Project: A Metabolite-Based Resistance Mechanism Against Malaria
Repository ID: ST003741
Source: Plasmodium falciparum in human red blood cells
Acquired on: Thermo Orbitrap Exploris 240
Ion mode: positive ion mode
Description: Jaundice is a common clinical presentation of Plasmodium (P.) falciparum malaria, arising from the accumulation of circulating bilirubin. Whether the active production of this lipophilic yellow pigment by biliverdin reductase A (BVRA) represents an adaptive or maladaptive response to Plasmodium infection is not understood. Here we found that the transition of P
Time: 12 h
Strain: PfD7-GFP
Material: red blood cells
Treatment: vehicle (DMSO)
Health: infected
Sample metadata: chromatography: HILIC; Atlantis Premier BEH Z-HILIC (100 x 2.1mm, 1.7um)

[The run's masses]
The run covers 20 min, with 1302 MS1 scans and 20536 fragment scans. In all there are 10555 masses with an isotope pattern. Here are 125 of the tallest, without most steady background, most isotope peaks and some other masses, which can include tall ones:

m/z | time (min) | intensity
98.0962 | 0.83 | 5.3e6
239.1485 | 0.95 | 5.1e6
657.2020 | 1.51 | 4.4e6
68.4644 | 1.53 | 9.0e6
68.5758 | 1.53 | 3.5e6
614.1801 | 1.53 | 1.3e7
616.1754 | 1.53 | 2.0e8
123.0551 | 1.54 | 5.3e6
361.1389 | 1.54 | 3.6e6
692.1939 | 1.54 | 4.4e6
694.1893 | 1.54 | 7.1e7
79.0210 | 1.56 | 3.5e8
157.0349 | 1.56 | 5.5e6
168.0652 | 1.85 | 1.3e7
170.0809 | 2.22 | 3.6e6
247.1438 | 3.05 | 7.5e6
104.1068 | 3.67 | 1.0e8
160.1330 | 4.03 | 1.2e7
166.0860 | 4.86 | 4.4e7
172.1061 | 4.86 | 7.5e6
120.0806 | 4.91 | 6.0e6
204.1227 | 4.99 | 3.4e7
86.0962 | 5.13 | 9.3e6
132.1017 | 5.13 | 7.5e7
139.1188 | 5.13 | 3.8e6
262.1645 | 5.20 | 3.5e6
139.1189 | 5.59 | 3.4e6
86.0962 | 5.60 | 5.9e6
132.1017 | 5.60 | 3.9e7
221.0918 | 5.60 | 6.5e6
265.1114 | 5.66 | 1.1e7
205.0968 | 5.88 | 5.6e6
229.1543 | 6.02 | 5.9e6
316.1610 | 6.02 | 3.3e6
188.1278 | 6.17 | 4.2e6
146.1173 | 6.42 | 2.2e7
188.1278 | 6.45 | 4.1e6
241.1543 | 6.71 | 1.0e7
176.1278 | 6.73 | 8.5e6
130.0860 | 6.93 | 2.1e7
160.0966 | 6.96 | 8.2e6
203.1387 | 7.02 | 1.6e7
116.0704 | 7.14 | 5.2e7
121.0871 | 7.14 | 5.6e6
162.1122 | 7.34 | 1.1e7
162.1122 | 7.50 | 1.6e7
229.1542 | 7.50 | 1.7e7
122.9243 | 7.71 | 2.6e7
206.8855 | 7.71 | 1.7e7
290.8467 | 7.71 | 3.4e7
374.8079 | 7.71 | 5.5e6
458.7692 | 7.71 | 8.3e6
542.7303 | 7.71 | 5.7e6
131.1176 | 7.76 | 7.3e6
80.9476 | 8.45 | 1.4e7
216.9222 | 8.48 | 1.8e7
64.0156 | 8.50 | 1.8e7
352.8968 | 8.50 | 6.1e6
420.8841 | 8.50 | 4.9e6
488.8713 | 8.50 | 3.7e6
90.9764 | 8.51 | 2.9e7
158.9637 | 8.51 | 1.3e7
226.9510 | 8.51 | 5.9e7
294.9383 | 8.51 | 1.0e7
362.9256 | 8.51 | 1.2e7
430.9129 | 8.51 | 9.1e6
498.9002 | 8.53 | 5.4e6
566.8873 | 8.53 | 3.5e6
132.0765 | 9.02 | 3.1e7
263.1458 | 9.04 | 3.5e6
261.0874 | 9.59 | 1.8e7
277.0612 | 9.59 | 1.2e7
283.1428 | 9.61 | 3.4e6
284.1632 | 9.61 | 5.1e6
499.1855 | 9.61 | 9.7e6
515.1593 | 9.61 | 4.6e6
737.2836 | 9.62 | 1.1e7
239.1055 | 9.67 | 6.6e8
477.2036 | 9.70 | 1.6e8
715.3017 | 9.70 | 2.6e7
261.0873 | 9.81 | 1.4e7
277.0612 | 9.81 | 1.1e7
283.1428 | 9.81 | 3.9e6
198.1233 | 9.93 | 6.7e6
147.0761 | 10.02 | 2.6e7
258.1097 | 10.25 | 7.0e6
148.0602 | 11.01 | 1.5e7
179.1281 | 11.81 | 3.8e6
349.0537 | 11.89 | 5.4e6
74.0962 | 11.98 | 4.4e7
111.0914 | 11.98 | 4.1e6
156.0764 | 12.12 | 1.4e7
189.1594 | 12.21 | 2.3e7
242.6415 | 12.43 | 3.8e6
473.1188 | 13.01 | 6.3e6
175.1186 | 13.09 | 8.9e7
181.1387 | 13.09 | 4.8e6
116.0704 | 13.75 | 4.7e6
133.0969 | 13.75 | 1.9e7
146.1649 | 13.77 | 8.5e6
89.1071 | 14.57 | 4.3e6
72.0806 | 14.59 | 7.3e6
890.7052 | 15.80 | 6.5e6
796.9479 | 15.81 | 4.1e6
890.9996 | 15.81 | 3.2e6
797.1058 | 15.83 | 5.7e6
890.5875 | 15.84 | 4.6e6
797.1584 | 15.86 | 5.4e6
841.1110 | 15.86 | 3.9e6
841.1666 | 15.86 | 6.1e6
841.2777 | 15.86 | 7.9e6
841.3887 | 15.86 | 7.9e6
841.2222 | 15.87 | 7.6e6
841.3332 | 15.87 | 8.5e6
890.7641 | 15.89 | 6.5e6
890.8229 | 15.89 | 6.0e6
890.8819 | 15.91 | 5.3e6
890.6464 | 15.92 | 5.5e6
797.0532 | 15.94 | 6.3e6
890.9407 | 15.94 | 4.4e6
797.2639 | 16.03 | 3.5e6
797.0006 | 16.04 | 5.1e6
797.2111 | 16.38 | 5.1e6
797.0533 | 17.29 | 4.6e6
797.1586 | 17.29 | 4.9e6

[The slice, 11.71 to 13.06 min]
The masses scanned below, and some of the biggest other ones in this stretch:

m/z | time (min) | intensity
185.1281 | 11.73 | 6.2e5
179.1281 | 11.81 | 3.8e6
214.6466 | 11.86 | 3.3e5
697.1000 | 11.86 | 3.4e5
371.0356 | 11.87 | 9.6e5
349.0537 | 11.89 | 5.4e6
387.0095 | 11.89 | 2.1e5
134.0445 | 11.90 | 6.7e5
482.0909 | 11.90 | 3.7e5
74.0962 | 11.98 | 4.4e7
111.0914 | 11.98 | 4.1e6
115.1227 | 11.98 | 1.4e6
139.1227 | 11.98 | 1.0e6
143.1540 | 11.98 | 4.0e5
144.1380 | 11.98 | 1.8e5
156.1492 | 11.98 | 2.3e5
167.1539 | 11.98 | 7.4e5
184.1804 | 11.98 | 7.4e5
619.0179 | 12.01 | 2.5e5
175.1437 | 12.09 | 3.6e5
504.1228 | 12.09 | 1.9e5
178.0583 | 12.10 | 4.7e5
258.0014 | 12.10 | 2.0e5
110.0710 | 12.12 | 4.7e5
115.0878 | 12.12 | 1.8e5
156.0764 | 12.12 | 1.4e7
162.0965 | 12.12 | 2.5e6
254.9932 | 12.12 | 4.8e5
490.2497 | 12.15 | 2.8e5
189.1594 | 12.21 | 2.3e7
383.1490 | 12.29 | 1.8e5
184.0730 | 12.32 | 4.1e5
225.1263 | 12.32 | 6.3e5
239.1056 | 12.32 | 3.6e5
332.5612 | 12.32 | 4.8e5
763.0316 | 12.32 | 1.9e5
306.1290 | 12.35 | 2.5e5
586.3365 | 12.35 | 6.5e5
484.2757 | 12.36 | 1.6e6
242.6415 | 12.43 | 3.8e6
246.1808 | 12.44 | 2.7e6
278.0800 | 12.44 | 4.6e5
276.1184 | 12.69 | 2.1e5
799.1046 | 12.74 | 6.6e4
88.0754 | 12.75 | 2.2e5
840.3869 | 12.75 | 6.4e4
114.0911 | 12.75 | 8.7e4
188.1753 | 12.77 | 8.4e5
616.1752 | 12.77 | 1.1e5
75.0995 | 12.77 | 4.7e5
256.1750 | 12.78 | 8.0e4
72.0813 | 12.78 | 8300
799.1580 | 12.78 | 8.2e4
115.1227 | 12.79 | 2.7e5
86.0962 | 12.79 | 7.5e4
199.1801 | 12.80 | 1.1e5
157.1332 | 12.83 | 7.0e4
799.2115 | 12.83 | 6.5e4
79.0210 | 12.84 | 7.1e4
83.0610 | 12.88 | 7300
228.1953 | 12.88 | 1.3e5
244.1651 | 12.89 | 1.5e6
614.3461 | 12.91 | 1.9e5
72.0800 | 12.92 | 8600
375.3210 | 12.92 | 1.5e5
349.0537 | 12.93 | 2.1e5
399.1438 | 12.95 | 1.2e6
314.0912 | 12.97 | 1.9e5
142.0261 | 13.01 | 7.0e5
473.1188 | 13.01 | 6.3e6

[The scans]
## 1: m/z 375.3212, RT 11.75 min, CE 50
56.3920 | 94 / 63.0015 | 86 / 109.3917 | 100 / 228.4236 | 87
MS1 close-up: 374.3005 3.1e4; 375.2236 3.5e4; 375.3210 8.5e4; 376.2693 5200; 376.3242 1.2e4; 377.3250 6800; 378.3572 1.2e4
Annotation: Best ion formula, uncertain: C20H43N2O4+. A better scan would help confirm this. Some main peaks are unassigned, so the spectrum may be mixed.

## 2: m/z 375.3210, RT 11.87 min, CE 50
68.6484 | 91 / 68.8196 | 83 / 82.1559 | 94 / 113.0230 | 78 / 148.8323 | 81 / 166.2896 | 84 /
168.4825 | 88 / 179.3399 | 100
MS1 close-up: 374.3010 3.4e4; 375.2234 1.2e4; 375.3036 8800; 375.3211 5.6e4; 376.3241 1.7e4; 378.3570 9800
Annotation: Best ion formula, uncertain: C20H43N2O4+. A better scan would help confirm this. Some main peaks are unassigned, so the spectrum may be mixed.

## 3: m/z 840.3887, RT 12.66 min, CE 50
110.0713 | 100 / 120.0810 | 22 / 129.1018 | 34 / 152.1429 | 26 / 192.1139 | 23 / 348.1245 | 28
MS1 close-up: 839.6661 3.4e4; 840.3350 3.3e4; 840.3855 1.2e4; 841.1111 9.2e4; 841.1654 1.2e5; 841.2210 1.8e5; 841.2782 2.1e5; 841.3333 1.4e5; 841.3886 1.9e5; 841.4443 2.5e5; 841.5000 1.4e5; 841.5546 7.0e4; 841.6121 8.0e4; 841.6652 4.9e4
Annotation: Small ions: 152.1429 C10H18N+, 129.1018 C6H13N2O+, 120.0810 C8H10N+, 110.0713 C5H8N3+. The spectrum may be mixed.

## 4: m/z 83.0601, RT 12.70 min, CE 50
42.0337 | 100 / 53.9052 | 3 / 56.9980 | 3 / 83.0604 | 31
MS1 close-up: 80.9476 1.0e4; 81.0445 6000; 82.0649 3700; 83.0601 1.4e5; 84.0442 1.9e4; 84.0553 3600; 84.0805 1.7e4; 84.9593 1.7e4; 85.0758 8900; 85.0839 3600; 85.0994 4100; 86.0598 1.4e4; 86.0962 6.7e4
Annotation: Composition C4H7N2+; not identified further.
Peaks: 42.0337 C2H4N+; 83.0604 C4H7N2+ precursor

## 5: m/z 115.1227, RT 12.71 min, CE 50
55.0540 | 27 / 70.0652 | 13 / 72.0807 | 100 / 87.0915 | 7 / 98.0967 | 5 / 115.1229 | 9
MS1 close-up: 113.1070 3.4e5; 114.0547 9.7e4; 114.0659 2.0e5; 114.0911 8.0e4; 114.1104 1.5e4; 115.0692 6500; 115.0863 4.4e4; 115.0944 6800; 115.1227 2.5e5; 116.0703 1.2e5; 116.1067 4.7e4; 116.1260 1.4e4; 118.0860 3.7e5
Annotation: Likely formula C6H14N2 ([M+H]+, ion C6H15N2+).
Possible structures for C6H14N2 [M+H]+ (probability): 2,4,5-trimethylimidazolidine, CC1NC(C)C(C)N1: 0.05; 2-methyl-1,3-diazepane, CC1NCCCCN1: 0.04; N'-ethenylbutane-1,4-diamine, C=CNCCCCN: 0.04; 2-(aziridin-1-yl)-2-methylpropan-1-amine, CC(C)(CN)N1CC1: 0.03; not listed: 0.84
Peaks: 55.0540 C4H7+; 70.0652 C4H8N+; 72.0807 C4H10N+; 87.0915 C4H11N2+; 98.0967 C6H12N+; 115.1229 C6H15N2+ precursor

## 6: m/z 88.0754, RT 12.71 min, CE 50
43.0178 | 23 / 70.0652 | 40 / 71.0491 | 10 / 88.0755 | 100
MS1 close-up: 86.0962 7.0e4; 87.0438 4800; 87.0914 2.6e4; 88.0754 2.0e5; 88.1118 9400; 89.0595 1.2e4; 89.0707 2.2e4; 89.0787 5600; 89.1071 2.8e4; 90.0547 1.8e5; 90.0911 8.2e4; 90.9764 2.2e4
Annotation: Composition C4H10NO+; not identified further. May be an in-source fragment.
Peaks: 43.0178 C2H3O+; 70.0652 C4H8N+; 71.0491 C4H7O+; 88.0755 C4H10NO+ precursor

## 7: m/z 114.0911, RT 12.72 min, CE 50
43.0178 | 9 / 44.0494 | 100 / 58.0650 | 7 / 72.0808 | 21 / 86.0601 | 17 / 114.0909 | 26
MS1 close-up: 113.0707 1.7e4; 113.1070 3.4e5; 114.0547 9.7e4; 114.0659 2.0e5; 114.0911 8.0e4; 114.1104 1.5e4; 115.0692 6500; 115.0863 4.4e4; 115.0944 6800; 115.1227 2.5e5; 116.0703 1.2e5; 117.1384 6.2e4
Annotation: Composition C6H12NO+; not identified further. May be an in-source fragment.
Peaks: 43.0178 C2H3O+; 44.0494 C2H6N+; 58.0650 C3H8N+; 72.0808 C4H10N+; 86.0601 C4H8NO+; 114.0909 C6H12NO+ precursor

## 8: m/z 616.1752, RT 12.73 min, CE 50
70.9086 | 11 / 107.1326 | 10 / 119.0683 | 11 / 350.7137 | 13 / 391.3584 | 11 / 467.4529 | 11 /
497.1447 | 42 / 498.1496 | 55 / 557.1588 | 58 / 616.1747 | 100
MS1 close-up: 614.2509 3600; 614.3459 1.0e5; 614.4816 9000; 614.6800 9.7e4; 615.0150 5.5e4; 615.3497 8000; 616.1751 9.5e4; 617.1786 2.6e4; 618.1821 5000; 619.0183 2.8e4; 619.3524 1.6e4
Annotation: Tentative formulas, best first: C35H29F3NO4S+, score 0.18.

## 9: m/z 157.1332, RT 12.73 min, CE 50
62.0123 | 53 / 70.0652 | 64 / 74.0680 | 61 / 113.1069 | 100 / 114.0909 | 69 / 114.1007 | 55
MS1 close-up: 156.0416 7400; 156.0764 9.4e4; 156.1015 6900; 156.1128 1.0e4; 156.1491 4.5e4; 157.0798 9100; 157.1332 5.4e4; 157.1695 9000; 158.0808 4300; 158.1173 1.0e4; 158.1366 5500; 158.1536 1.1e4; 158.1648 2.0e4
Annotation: Composition C8H17N2O+; not identified further.
Peaks: 70.0652 C4H8N+; 113.1069 C6H13N2+; 114.0909 C6H12NO+

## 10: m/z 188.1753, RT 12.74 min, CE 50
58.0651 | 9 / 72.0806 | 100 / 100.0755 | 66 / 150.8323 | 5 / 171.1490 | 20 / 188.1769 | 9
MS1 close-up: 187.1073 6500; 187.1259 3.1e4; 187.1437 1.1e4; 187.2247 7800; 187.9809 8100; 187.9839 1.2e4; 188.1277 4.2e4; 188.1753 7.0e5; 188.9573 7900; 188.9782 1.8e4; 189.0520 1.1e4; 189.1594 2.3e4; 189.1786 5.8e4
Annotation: Likely formula C9H21N3O ([M+H]+, ion C9H22N3O+). Likely class: Carboximidic acids and derivatives.
Peaks: 58.0651 C3H8N+; 72.0806 C4H10N+; 100.0755 C5H10NO+; 171.1490 C9H19N2O+; 188.1769 C9H22N3O+ precursor

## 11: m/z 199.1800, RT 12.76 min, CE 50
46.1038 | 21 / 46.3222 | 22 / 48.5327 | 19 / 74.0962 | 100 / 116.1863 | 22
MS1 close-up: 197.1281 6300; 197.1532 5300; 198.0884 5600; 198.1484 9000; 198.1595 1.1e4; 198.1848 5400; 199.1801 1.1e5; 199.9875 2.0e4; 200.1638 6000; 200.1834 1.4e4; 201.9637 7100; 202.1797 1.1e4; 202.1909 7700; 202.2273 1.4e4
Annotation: Likely formula C11H22N2O ([M+H]+, ion C11H23N2O+). A better scan would help confirm this.
Peaks: 74.0962 C4H12N+

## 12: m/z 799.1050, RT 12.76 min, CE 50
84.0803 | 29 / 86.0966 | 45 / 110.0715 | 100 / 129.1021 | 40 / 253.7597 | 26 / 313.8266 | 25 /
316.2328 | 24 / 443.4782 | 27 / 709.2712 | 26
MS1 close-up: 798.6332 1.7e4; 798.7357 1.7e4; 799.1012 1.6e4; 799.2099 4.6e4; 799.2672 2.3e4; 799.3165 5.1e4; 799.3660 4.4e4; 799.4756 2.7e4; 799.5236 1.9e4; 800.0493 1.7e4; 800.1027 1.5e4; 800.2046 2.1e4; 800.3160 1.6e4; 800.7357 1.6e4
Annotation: Small ions: 129.1021 C6H13N2O+, 110.0715 C5H8N3+, 86.0966 C5H12N+, 84.0803 C5H10N+. The spectrum may be mixed.

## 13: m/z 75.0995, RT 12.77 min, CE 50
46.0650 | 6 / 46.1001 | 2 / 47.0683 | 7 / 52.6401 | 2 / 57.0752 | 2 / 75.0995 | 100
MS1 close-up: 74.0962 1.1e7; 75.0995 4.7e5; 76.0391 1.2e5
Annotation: Composition C4H12N+; not identified further. What was isolated is the M+1 isotope of that ion.

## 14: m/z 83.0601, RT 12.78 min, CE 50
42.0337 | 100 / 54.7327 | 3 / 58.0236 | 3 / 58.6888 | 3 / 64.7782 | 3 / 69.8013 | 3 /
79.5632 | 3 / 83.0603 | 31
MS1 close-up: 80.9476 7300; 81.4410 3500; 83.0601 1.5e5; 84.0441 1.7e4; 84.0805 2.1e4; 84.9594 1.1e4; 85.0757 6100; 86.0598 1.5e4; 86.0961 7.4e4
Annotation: Composition C4H7N2+; not identified further. A better scan would help confirm this.
Peaks: 42.0337 C2H4N+; 83.0603 C4H7N2+ precursor

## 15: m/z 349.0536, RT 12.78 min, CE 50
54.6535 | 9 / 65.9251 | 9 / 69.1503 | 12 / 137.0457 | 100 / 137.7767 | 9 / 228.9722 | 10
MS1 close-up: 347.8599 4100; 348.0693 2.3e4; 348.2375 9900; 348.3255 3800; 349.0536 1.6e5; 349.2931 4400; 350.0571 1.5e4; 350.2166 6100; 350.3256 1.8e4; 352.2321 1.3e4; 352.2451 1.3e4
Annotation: Likely Inosine-5'-monophosphate, O=c1nc[nH]c2c1ncn2C1OC(COP(=O)(O)O)C(O)C1O or a close isomer (C10H13N4O8P, [M+H]+).
Possible structures for C10H13N4O8P [M+H]+ (probability): Inosine-5'-monophosphate, O=c1nc[nH]c2c1ncn2C1OC(COP(=O)(O)O)C(O)C1O: 0.11; not listed: 0.89
Peaks: 137.0457 C5H5N4O+

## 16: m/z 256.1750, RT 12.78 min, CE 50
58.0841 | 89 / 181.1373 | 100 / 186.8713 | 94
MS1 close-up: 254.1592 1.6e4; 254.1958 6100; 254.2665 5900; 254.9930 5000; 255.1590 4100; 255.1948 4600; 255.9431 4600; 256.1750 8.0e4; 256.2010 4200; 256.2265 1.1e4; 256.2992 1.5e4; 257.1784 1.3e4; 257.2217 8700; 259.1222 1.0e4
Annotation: Composition C10H26NO6+; not identified further. Another ion of the same compound would help confirm this. Some main peaks are unassigned, so the spectrum may be mixed.

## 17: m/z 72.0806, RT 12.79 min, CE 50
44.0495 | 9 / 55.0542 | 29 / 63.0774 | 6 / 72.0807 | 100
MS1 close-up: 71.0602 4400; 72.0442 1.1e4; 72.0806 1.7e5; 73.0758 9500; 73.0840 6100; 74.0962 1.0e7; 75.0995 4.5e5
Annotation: Appears at about the same time as scan 10, which has this ion among its fragments, so it may be a piece formed before the scan. From this scan alone: Likely formula C4H9N ([M+H]+, ion C4H10N+).
Possible structures for C4H9N [M+H]+ (probability): Pyrrolidine, C1CCNC1: 0.18; not listed: 0.82
Peaks: 44.0495 C2H6N+; 55.0542 C4H7+; 72.0807 C4H10N+ precursor

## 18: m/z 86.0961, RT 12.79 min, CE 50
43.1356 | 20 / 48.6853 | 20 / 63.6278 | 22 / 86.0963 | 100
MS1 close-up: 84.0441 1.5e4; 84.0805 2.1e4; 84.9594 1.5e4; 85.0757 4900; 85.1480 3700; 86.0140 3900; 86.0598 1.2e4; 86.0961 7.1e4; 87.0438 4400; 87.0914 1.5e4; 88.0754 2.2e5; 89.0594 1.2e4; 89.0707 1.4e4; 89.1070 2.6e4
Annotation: Composition C5H12N+; not identified further. A better scan would help confirm this.

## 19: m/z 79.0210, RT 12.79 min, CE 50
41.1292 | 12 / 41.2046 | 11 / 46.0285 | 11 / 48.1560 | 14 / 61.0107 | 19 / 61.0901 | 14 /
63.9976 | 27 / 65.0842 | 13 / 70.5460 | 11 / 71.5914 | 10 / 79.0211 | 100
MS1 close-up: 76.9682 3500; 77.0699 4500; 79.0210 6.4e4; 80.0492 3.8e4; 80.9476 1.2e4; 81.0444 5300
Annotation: Tentatively Dimethyl sulfoxide, C[S+](C)[O-] or a related isomer (C2H6OS, [M+H]+).

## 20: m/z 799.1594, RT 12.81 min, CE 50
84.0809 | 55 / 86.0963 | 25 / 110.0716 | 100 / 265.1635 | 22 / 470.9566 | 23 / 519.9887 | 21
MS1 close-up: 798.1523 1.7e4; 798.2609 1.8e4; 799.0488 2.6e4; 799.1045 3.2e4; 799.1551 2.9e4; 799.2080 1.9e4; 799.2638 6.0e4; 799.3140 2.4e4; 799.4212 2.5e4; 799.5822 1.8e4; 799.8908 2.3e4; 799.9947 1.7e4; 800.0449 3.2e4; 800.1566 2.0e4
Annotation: Small ions: 110.0716 C5H8N3+, 86.0963 C5H12N+, 84.0809 C5H10N+. The spectrum may be mixed.

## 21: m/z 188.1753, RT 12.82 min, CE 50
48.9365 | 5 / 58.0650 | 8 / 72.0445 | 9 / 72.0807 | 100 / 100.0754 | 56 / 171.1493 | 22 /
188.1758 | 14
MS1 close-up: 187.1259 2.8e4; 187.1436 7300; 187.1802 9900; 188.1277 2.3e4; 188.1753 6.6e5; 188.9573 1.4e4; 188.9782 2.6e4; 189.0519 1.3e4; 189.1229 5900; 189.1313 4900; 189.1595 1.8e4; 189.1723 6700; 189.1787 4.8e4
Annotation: C9H21N3O, [M+H]+: N1-Acetylspermidine or an isomer (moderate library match). CC(=O)NCCCNCCCCN.
Peaks: 58.0650 C3H8N+; 72.0445 C3H6NO+; 72.0807 C4H10N+; 100.0754 C5H10NO+; 171.1493 C9H19N2O+; 188.1758 C9H22N3O+ precursor

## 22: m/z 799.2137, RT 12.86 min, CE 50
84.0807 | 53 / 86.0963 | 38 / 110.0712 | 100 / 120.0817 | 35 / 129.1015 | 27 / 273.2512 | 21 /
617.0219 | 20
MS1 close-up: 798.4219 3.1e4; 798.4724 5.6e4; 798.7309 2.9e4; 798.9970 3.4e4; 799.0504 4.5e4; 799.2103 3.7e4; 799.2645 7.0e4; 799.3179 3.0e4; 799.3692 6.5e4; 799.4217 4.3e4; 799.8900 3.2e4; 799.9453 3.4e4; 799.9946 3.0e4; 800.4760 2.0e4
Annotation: Small ions: 110.0712 C5H8N3+, 86.0963 C5H12N+, 84.0807 C5H10N+. The spectrum may be mixed.

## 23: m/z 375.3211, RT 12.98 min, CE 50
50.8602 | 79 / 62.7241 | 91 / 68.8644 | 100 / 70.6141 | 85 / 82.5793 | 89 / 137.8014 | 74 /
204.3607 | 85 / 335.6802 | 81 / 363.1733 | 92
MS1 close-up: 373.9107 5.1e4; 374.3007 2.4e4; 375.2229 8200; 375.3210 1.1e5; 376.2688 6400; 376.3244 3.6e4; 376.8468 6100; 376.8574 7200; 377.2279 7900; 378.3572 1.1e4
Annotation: Best ion formula, uncertain: C20H43N2O4+. A better scan would help confirm this. Some main peaks are unassigned, so the spectrum may be mixed.

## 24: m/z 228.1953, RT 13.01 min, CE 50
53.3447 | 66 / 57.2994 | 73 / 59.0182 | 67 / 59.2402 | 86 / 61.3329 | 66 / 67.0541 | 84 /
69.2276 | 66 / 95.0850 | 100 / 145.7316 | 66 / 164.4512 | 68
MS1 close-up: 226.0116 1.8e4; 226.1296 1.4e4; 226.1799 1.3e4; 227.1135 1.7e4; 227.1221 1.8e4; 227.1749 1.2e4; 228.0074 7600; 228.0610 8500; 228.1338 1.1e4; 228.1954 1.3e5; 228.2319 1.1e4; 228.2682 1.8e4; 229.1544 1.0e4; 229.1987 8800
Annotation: Composition C13H26NO2+; not identified further. Some main peaks are unassigned, so the spectrum may be mixed.

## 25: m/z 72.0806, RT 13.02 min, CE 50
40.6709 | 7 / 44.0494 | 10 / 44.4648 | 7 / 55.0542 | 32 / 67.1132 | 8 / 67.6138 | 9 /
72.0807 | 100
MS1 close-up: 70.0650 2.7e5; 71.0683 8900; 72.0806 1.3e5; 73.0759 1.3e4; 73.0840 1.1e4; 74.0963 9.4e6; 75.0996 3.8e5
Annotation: Likely formula C4H9N ([M+H]+, ion C4H10N+).
Possible structures (probability): Pyrrolidine, C1CCNC1 as [M+H]+: 0.22; 1-aminobutan-2-ol, CCC(O)CN as [M+H-H2O]+: 0.03; not listed: 0.75
Peaks: 44.0494 C2H6N+; 55.0542 C4H7+; 72.0807 C4H10N+ precursor

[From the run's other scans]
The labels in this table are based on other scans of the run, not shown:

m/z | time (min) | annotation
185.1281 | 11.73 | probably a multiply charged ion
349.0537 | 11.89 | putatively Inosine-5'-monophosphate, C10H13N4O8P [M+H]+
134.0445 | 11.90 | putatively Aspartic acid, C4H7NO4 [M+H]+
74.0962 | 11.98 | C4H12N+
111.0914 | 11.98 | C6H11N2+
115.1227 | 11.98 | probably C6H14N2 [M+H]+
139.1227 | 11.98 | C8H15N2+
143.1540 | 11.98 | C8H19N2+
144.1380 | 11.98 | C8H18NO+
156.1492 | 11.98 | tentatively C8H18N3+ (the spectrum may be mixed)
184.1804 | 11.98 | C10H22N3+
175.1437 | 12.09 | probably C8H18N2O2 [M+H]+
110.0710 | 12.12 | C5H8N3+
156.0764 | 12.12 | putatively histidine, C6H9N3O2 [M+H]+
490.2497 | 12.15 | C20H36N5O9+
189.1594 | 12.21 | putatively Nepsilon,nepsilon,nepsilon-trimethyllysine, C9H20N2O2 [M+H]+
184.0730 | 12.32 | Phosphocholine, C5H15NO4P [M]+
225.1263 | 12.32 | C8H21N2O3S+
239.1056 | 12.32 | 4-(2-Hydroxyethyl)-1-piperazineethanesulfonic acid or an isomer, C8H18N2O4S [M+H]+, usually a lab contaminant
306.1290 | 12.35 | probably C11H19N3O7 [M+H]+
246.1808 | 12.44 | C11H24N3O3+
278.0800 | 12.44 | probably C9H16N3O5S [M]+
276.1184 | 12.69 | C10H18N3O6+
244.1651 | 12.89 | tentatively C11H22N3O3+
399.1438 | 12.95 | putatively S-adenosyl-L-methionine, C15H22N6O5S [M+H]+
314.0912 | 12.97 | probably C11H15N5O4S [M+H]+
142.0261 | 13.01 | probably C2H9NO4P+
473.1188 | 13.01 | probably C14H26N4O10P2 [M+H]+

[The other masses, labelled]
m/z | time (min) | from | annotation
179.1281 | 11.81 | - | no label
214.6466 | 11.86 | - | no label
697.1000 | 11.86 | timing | probably [2M+H]+ of the molecule that gives 349.0537 (putatively Inosine-5'-monophosphate)
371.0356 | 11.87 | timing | probably [M+Na]+ of the molecule that gives 349.0537 (putatively Inosine-5'-monophosphate)
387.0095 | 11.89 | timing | probably [M+K]+ of the molecule that gives 349.0537 (putatively Inosine-5'-monophosphate)
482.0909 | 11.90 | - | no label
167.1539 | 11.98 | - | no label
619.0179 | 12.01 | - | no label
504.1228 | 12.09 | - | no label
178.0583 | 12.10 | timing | probably [M+Na]+ of the molecule that gives 156.0764 (putatively histidine)
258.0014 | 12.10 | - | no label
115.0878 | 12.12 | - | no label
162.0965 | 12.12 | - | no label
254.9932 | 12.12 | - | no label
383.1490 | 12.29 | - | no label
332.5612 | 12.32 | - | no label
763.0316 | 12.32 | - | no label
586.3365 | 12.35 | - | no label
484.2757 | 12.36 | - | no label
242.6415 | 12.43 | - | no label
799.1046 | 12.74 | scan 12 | no label
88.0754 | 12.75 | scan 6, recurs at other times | C4H10NO+ (perhaps background, or a peak's tail)
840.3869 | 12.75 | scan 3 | no label
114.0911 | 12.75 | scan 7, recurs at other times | C6H12NO+ (perhaps background, or a peak's tail)
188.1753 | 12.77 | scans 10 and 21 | tentatively N1-Acetylspermidine or an isomer, C9H21N3O [M+H]+
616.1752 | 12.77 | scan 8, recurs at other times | no label (perhaps background, or a peak's tail)
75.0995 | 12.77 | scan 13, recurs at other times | perhaps an isotope peak of C4H12N+ (perhaps background, or a peak's tail)
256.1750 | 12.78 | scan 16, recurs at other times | probably C10H26NO6+ (the spectrum may be mixed) (perhaps background, or a peak's tail)
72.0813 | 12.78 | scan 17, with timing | C4H10N+, probably an in-source fragment of the molecule that gives 188.1753 (tentatively N1-Acetylspermidine or an isomer)
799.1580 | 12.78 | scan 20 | no label
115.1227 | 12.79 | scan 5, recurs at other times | probably C6H14N2 [M+H]+ (perhaps background, or a peak's tail)
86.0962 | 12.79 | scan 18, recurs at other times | probably C5H12N+ (perhaps background, or a peak's tail)
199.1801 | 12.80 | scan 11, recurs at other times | probably C11H22N2O [M+H]+ (perhaps background, or a peak's tail)
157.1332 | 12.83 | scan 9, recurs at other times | C8H17N2O+ (perhaps background, or a peak's tail)
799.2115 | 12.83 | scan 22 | no label
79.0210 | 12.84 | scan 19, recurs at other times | tentatively Dimethyl sulfoxide or an isomer, C2H6OS [M+H]+, usually a lab contaminant (perhaps background, or a peak's tail)
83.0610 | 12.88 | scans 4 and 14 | C4H7N2+
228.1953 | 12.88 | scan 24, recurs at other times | probably C13H26NO2+ (the spectrum may be mixed) (perhaps background, or a peak's tail)
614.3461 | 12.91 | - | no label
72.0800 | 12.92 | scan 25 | probably C4H9N [M+H]+
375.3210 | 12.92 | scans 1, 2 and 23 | tentatively C20H43N2O4+ (the spectrum may be mixed)
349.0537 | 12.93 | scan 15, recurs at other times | likely Inosine-5'-monophosphate or an isomer, C10H13N4O8P [M+H]+ (perhaps background, or a peak's tail)

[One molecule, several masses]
- At 11.89 min, 4 masses probably come from one molecule, putatively Inosine-5'-monophosphate (C10H13N4O8P): 349.0537 [M+H]+, 371.0356 [M+Na]+, 387.0095 [M+K]+ and 697.1000 [2M+H]+.
- At 12.12 min, 2 masses probably come from one molecule, putatively histidine (C6H9N3O2): 156.0764 [M+H]+ and 178.0583 [M+Na]+.
- At 12.77 min, 2 masses probably come from one molecule, tentatively N1-Acetylspermidine or an isomer (C9H21N3O): 188.1753 [M+H]+ and 72.0813 fragment.